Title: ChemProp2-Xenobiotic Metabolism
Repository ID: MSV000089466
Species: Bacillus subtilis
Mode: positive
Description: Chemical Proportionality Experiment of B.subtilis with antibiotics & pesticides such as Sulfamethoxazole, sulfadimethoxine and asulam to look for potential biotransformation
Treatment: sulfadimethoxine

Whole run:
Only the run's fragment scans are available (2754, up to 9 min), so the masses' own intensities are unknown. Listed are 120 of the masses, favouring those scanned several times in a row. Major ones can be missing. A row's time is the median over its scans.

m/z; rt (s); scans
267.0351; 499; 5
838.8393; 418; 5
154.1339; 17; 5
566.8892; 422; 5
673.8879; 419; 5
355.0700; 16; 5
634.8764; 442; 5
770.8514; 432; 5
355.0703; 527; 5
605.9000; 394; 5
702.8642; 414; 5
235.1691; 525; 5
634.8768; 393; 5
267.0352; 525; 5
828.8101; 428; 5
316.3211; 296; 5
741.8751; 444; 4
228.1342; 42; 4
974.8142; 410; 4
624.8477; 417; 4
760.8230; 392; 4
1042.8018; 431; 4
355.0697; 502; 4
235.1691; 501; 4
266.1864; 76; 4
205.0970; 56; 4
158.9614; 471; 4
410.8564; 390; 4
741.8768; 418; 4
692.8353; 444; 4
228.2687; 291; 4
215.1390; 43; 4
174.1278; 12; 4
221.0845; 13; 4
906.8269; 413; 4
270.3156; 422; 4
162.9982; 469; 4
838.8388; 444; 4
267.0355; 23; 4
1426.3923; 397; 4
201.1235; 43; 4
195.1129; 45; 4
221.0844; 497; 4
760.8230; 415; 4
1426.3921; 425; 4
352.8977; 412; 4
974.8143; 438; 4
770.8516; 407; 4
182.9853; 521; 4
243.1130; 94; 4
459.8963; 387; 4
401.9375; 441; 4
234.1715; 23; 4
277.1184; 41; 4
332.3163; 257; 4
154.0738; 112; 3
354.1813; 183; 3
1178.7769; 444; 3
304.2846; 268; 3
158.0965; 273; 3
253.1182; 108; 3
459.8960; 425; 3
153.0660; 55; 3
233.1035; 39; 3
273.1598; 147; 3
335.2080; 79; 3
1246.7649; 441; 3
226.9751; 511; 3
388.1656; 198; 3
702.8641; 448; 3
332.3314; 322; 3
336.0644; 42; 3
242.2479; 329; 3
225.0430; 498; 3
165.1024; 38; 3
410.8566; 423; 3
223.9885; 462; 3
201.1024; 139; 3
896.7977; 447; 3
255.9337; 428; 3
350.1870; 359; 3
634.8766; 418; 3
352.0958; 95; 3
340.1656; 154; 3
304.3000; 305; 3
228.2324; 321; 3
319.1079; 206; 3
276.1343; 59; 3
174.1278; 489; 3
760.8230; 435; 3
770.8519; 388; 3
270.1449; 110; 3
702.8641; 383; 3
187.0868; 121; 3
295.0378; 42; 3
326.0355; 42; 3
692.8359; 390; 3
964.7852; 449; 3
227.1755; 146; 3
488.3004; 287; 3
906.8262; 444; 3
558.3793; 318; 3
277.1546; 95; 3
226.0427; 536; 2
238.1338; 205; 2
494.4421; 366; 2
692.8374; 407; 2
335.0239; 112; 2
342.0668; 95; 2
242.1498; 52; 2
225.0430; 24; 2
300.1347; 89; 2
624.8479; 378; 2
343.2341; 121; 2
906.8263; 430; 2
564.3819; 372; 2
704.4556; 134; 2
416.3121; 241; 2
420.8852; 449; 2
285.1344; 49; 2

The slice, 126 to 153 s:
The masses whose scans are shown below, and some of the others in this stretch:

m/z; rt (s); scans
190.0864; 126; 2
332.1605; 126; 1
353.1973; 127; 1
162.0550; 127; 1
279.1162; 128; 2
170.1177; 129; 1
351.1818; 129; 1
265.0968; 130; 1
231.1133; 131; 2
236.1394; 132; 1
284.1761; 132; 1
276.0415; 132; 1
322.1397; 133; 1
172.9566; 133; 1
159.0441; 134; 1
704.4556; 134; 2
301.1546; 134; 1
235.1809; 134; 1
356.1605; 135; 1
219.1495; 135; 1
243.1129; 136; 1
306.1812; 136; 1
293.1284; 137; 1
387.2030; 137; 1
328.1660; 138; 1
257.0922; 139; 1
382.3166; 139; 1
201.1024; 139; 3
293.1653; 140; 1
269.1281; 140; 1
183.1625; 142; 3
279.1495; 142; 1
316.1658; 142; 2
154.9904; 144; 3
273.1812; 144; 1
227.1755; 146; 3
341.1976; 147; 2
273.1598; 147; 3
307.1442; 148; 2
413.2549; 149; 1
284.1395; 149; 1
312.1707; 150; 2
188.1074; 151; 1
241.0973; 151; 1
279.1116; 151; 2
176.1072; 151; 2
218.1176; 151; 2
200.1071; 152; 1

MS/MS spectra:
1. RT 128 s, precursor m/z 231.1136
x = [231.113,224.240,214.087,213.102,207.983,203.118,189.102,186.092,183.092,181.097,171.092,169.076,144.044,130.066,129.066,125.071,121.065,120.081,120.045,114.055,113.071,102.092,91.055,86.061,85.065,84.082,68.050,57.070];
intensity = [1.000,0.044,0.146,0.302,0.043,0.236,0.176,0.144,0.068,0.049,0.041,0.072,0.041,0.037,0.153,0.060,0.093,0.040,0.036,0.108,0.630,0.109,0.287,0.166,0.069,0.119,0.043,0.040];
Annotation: Ion formula probably C13H15N2O2+. This scan alone may not settle the call. Estimated probability 0.85.
Annotated peaks:
m/z 57.070 C4H9+
m/z 68.050 C4H6N+
m/z 84.082 C5H10N+
m/z 85.065 C5H9O+
m/z 86.061 C4H8NO+
m/z 91.055 C7H7+
m/z 113.071 C5H9N2O+
m/z 114.055 C5H8NO2+
m/z 120.045 C7H6NO+
m/z 120.081 C8H10N+
m/z 121.065 C8H9O+
m/z 125.071 C6H9N2O+
m/z 129.066 C5H9N2O2+
m/z 130.066 C9H8N+
m/z 144.044 C9H6NO+ (C4H9NO lost)
m/z 169.076 C11H9N2+ (C2H6O2 lost)
m/z 171.092 C11H11N2+ (C2H4O2 lost)
m/z 181.097 C9H13N2O2+ (C4H2 lost)
m/z 183.092 C12H11N2+ (CH4O2 lost)
m/z 186.092 C12H12NO+ (CH3NO lost)
m/z 189.102 C11H13N2O+ (C2H2O lost)
m/z 203.118 C12H15N2O+ (CO lost)
m/z 213.102 C13H13N2O+ (H2O lost)
m/z 214.087 C13H12NO2+ (NH3 lost)
m/z 231.113 C13H15N2O2+ precursor

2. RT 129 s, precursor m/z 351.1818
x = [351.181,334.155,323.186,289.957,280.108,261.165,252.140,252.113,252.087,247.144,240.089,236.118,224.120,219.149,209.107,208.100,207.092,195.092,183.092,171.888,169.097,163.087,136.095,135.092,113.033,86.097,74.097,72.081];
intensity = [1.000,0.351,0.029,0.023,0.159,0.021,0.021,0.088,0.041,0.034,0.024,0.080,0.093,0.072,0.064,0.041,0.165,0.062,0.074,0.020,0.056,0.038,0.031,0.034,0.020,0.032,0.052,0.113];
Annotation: Ion formula probably C20H23N4O2+. Estimated probability 0.51.
Annotated peaks:
m/z 72.081 C4H10N+
m/z 74.097 C4H12N+
m/z 86.097 C5H12N+
m/z 135.092 C8H11N2+
m/z 163.087 C9H11N2O+
m/z 169.097 C8H13N2O2+
m/z 183.092 C12H11N2+
m/z 195.092 C13H11N2+
m/z 207.092 C14H11N2+
m/z 208.100 C14H12N2+•
m/z 209.107 C14H13N2+
m/z 219.149 C13H19N2O+
m/z 236.118 C15H14N3+
m/z 247.144 C14H19N2O2+
m/z 252.113 C15H14N3O+ (C5H9NO lost)
m/z 280.108 C16H14N3O2+ (C4H9N lost)
m/z 334.155 C20H20N3O2+ (NH3 lost)
m/z 351.181 C20H23N4O2+ precursor

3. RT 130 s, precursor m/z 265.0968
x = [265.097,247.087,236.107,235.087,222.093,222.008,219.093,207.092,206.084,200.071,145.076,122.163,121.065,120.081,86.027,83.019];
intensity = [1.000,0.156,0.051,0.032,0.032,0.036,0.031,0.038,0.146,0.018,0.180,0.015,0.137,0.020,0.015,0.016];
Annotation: Ion formula probably C16H13N2O2+. Estimated probability 0.66.
Annotated peaks:
m/z 121.065 C8H9O+
m/z 145.076 C9H9N2+
m/z 200.071 C12H10NO2+ (C4H3N lost)
m/z 206.084 C14H10N2+•
m/z 207.092 C14H11N2+ (C2H2O2 lost)
m/z 219.093 C15H11N2+ (CH2O2 lost)
m/z 222.093 C15H12NO+ (HNCO lost)
m/z 235.087 C15H11N2O+ (CH2O lost)
m/z 247.087 C16H11N2O+ (H2O lost)
m/z 265.097 C16H13N2O2+ precursor
Possible structures for C16H12N2O2 [M+H]+ (probability):
Perlolyrine, OCc1ccc(-c2nccc3c2[nH]c2ccccc23)o1, p=0.46
[2-(9H-pyrido[3,4-b]indol-1-yl)furan-3-yl]methanol, OCc1ccoc1-c1nccc2c1[nH]c1ccccc12, p=0.06
not listed, p=0.48

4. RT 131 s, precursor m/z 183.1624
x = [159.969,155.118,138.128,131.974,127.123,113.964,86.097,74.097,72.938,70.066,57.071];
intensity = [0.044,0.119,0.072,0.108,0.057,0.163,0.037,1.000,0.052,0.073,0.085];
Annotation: Low-mass fragments fit 138.128 C9H16N+, 127.123 C7H15N2+.

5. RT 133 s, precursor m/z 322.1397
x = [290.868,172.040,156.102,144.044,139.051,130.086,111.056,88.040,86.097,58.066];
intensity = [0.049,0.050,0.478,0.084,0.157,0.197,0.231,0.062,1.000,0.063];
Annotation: C15H20N3O5+ fits the precursor's mass; [M+H]+ of C15H19N3O5. Structure not assigned.
Annotated peaks:
m/z 58.066 C3H8N+
m/z 86.097 C5H12N+
m/z 88.040 C3H6NO2+
m/z 111.056 C5H7N2O+
m/z 130.086 C6H12NO2+
m/z 139.051 C6H7N2O2+
m/z 144.044 C9H6NO+
m/z 156.102 C8H14NO2+
m/z 172.040 C10H6NO2+

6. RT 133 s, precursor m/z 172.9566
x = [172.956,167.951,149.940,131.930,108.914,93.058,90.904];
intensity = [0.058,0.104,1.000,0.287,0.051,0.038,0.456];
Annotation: Reads as inorganic or metal-containing ion. Estimated probability 0.80.

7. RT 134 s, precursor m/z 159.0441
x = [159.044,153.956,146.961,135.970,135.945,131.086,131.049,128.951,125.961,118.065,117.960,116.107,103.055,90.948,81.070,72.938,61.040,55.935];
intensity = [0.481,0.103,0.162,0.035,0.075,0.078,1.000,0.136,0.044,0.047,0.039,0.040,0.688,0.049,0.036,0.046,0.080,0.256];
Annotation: Ion formula probably C10H7O2+. The call may need more than this one scan. Estimated probability 0.84.
Annotated peaks:
m/z 103.055 C8H7+ (C2O2 lost)
m/z 131.049 C9H7O+ (CO lost)
m/z 159.044 C10H7O2+ precursor
Possible structures for C10H6O2 [M+H]+ (probability):
1,2-Naphthoquinone, O=C1C=Cc2ccccc2C1=O, p=0.15
1,4-Naphthoquinone, O=C1C=CC(=O)c2ccccc21, p=0.05
3-methylideneindene-1,2-dione, C=C1C(=O)C(=O)c2ccccc21, p=0.04
not listed, p=0.76

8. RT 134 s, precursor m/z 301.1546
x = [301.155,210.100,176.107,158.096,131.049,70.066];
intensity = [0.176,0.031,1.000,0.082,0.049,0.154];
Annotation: C17H21N2O3+; most likely C17H20N2O3 as [M+H]+. No structure assigned. Estimated probability 0.74.
Annotated peaks:
m/z 70.066 C4H8N+
m/z 131.049 C9H7O+
m/z 158.096 C11H12N+
m/z 176.107 C11H14NO+
m/z 301.155 C17H21N2O3+ precursor

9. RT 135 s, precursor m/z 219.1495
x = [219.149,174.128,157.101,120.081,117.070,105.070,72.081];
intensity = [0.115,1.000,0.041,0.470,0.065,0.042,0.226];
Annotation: Composition C13H19N2O+; not identified further. Estimated probability 1.00.
Annotated peaks:
m/z 72.081 C4H10N+
m/z 105.070 C8H9+
m/z 117.070 C9H9+
m/z 120.081 C8H10N+ (C5H9NO lost)
m/z 157.101 C12H13+ (CH6N2O lost)
m/z 174.128 C12H16N+ (CH3NO lost)
m/z 219.149 C13H19N2O+ precursor
Possible structures (probability):
3-benzyl-6,6-dimethylpiperazin-2-one, CC1(C)CNC(Cc2ccccc2)C(=O)N1 as [M+H]+, p=0.15
2-[(2-hydroxy-2-phenylethyl)amino]-3-methylbutanamide, CC(C)C(NCC(O)c1ccccc1)C(N)=O as [M+H-H2O]+, p=0.04
not listed, p=0.81

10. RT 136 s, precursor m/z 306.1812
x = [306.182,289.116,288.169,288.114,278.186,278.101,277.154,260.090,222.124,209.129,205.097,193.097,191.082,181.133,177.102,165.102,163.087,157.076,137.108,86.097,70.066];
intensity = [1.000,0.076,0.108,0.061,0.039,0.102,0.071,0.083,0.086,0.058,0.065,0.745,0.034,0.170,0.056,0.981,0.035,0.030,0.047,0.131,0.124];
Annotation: Ion formula probably C16H24N3O3+. Estimated probability 0.77.
Annotated peaks:
m/z 70.066 C4H8N+
m/z 86.097 C5H12N+
m/z 137.108 C8H13N2+
m/z 165.102 C9H13N2O+
m/z 177.102 C10H13N2O+
m/z 181.133 C10H17N2O+
m/z 193.097 C10H13N2O2+
m/z 205.097 C11H13N2O2+
m/z 209.129 C11H17N2O2+ (C5H7NO lost)
m/z 222.124 C11H16N3O2+ (C5H8O lost)
m/z 277.154 C15H21N2O3+ (CH3N lost)
m/z 306.182 C16H24N3O3+ precursor

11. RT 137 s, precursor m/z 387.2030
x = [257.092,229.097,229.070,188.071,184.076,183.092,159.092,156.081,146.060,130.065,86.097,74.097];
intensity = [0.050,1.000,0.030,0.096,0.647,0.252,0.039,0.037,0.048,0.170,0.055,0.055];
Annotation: Ranked ion formulas (unconfirmed): C20H27N4O4+, score 0.87. The first would be C20H26N4O4 as [M+H]+. If C20H27N4O4+: fragments: 257.092 C14H13N2O3+, 229.097 C13H13N2O2+, 188.071 C11H10NO2+, 184.076 C12H10NO+, 183.092 C12H11N2+, 146.060 C9H8NO+, 130.065 C9H8N+, 86.097 C5H12N+, 74.097 C4H12N+.

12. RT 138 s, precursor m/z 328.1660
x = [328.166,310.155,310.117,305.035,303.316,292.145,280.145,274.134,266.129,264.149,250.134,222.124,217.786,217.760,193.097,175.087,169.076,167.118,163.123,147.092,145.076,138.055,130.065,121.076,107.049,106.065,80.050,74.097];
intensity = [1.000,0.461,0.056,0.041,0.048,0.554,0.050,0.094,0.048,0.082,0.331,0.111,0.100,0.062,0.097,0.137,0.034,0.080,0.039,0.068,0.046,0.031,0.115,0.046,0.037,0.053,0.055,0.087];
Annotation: C18H22N3O3+; most likely C18H21N3O3 as [M+H]+. No structure assigned. Estimated probability 0.80.
Annotated peaks:
m/z 74.097 C4H12N+
m/z 80.050 C5H6N+
m/z 106.065 C7H8N+
m/z 107.049 C7H7O+
m/z 121.076 C7H9N2+
m/z 130.065 C9H8N+
m/z 138.055 C7H8NO2+
m/z 145.076 C9H9N2+
m/z 147.092 C9H11N2+
m/z 163.123 C10H15N2+
m/z 167.118 C9H15N2O+
m/z 169.076 C11H9N2+
m/z 175.087 C10H11N2O+
m/z 193.097 C10H13N2O2+
m/z 222.124 C11H16N3O2+
m/z 250.134 C16H16N3+ (C2H6O3 lost)
m/z 264.149 C17H18N3+ (CH2O2 + H2O lost)
m/z 266.129 C16H16N3O+ (C2H6O2 lost)
m/z 274.134 C18H16N3+ (3 H2O lost)
m/z 280.145 C17H18N3O+ (CH4O2 lost)
m/z 292.145 C18H18N3O+ (2 H2O lost)
m/z 310.155 C18H20N3O2+ (H2O lost)
m/z 328.166 C18H22N3O3+ precursor

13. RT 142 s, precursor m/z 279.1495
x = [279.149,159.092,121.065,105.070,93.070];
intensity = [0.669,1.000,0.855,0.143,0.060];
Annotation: C18H19N2O+; most likely C18H18N2O as [M+H]+. No structure assigned. Estimated probability 0.76.
Annotated peaks:
m/z 93.070 C7H9+
m/z 105.070 C8H9+
m/z 121.065 C8H9O+
m/z 159.092 C10H11N2+
m/z 279.149 C18H19N2O+ precursor
Possible structures for C18H18N2O [M+H]+ (probability):
4-[2-(quinolin-2-ylmethylamino)ethyl]phenol, Oc1ccc(CCNCc2ccc3ccccc3n2)cc1, p=0.28
4-[2-[(2-methylquinolin-4-yl)amino]ethyl]phenol, Cc1cc(NCCc2ccc(O)cc2)c2ccccc2n1, p=0.21
not listed, p=0.51

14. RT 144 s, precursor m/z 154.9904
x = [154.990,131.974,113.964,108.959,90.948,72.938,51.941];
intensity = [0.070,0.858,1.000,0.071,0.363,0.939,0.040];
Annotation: Reads as inorganic or metal-containing ion. Estimated probability 0.80.

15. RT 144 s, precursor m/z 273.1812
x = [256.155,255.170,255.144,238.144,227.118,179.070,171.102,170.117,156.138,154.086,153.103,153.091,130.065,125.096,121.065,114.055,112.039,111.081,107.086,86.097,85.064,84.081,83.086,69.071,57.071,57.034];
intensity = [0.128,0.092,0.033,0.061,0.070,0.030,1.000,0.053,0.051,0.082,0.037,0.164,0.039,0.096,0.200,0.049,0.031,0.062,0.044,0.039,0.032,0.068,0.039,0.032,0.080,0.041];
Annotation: Ion formula probably C13H25N2O4+. Estimated probability 0.77.
Annotated peaks:
m/z 57.034 C3H5O+
m/z 57.071 C4H9+
m/z 84.081 C5H10N+
m/z 107.086 C8H11+
m/z 111.081 C7H11O+
m/z 114.055 C5H8NO2+
m/z 121.065 C8H9O+
m/z 125.096 C8H13O+
m/z 153.091 C9H13O2+
m/z 154.086 C8H12NO2+
m/z 156.138 C9H18NO+
m/z 170.117 C9H16NO2+
m/z 171.102 C9H15O3+
m/z 238.144 C13H20NO3+ (H2O + NH3 lost)
m/z 255.170 C13H23N2O3+ (H2O lost)
m/z 256.155 C13H22NO4+ (NH3 lost)

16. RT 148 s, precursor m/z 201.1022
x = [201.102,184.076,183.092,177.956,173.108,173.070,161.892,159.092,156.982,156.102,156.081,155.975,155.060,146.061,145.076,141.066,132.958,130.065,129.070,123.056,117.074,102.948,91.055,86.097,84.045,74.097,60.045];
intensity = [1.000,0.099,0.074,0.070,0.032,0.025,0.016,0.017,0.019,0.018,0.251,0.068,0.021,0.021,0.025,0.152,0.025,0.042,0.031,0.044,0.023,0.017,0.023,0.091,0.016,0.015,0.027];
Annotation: Neutral losses: NH3 to 184.076, H2O to 183.092, CH3NO to 156.081, C6H6 to 123.056. Low-mass fragments fit 173.108 C11H13N2+, 159.092 C10H11N2+, 156.081 C11H10N+, 145.076 C9H9N2+, 130.065 C9H8N+, 129.070 C10H9+, 123.056 C6H7N2O+, 86.097 C5H12N+, 84.045 C4H6NO+, 74.097 C4H12N+. Often a marker: 130.065 (indole methylene); isomers are possible.

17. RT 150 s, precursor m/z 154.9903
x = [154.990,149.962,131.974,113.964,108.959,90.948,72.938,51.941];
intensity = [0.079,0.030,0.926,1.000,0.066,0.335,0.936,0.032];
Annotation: Reads as inorganic or metal-containing ion. Estimated probability 0.80.

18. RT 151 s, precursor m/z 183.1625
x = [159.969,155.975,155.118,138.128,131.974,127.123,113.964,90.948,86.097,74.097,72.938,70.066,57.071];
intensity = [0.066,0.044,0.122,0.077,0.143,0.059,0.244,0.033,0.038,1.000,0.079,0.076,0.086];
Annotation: Low-mass fragments fit 138.128 C9H16N+, 127.123 C7H15N2+.

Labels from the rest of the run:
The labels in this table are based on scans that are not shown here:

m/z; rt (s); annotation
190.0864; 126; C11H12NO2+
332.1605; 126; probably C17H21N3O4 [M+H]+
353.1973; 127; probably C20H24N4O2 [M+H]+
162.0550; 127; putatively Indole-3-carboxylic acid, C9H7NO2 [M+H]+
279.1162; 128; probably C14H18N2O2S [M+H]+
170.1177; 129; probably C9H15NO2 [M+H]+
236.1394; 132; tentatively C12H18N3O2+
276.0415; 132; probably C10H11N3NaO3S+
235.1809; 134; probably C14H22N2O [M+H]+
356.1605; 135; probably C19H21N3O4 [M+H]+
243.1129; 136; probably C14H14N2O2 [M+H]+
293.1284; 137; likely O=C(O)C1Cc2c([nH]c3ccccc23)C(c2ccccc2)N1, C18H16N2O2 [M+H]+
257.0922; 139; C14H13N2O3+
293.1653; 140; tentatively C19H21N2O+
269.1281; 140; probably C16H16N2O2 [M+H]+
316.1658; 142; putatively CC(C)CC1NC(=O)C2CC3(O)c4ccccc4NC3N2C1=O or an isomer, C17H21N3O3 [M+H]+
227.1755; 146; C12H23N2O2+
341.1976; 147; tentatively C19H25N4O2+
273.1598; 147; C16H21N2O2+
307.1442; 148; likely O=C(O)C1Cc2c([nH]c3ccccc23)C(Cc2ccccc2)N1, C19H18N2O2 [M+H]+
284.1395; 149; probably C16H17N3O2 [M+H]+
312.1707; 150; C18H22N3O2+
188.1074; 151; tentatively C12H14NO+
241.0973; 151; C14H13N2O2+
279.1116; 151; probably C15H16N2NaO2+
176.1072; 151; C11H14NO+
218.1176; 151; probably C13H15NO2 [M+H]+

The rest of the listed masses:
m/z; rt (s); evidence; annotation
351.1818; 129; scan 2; tentatively C20H23N4O2+
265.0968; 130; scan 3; tentatively C16H13N2O2+
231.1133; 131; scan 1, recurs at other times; tentatively C13H15N2O2+ (perhaps background, or a peak's tail)
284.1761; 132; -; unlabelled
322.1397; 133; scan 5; probably C15H19N3O5 [M+H]+
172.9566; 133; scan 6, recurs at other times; probably an inorganic or metal-containing ion (perhaps background, or a peak's tail)
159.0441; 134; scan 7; tentatively C10H7O2+
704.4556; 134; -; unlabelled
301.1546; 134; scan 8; probably C17H20N2O3 [M+H]+
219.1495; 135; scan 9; C13H19N2O+
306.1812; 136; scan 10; tentatively C16H24N3O3+
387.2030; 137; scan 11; unlabelled
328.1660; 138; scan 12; probably C18H21N3O3 [M+H]+
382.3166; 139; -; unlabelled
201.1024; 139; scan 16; unlabelled
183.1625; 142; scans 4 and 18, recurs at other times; unlabelled (perhaps background, or a peak's tail)
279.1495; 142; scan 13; probably C18H18N2O [M+H]+
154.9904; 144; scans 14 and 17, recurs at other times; probably an inorganic or metal-containing ion (perhaps background, or a peak's tail)
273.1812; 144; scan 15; tentatively C13H25N2O4+
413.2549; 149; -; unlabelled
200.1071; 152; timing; probably [M+H-H2O]+ of the molecule that gives 218.1176 (C13H15NO2)

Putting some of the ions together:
- At 151 s, 2 masses probably come from one molecule, C13H15NO2: 218.1176 [M+H]+ and 200.1071 [M+H-H2O]+.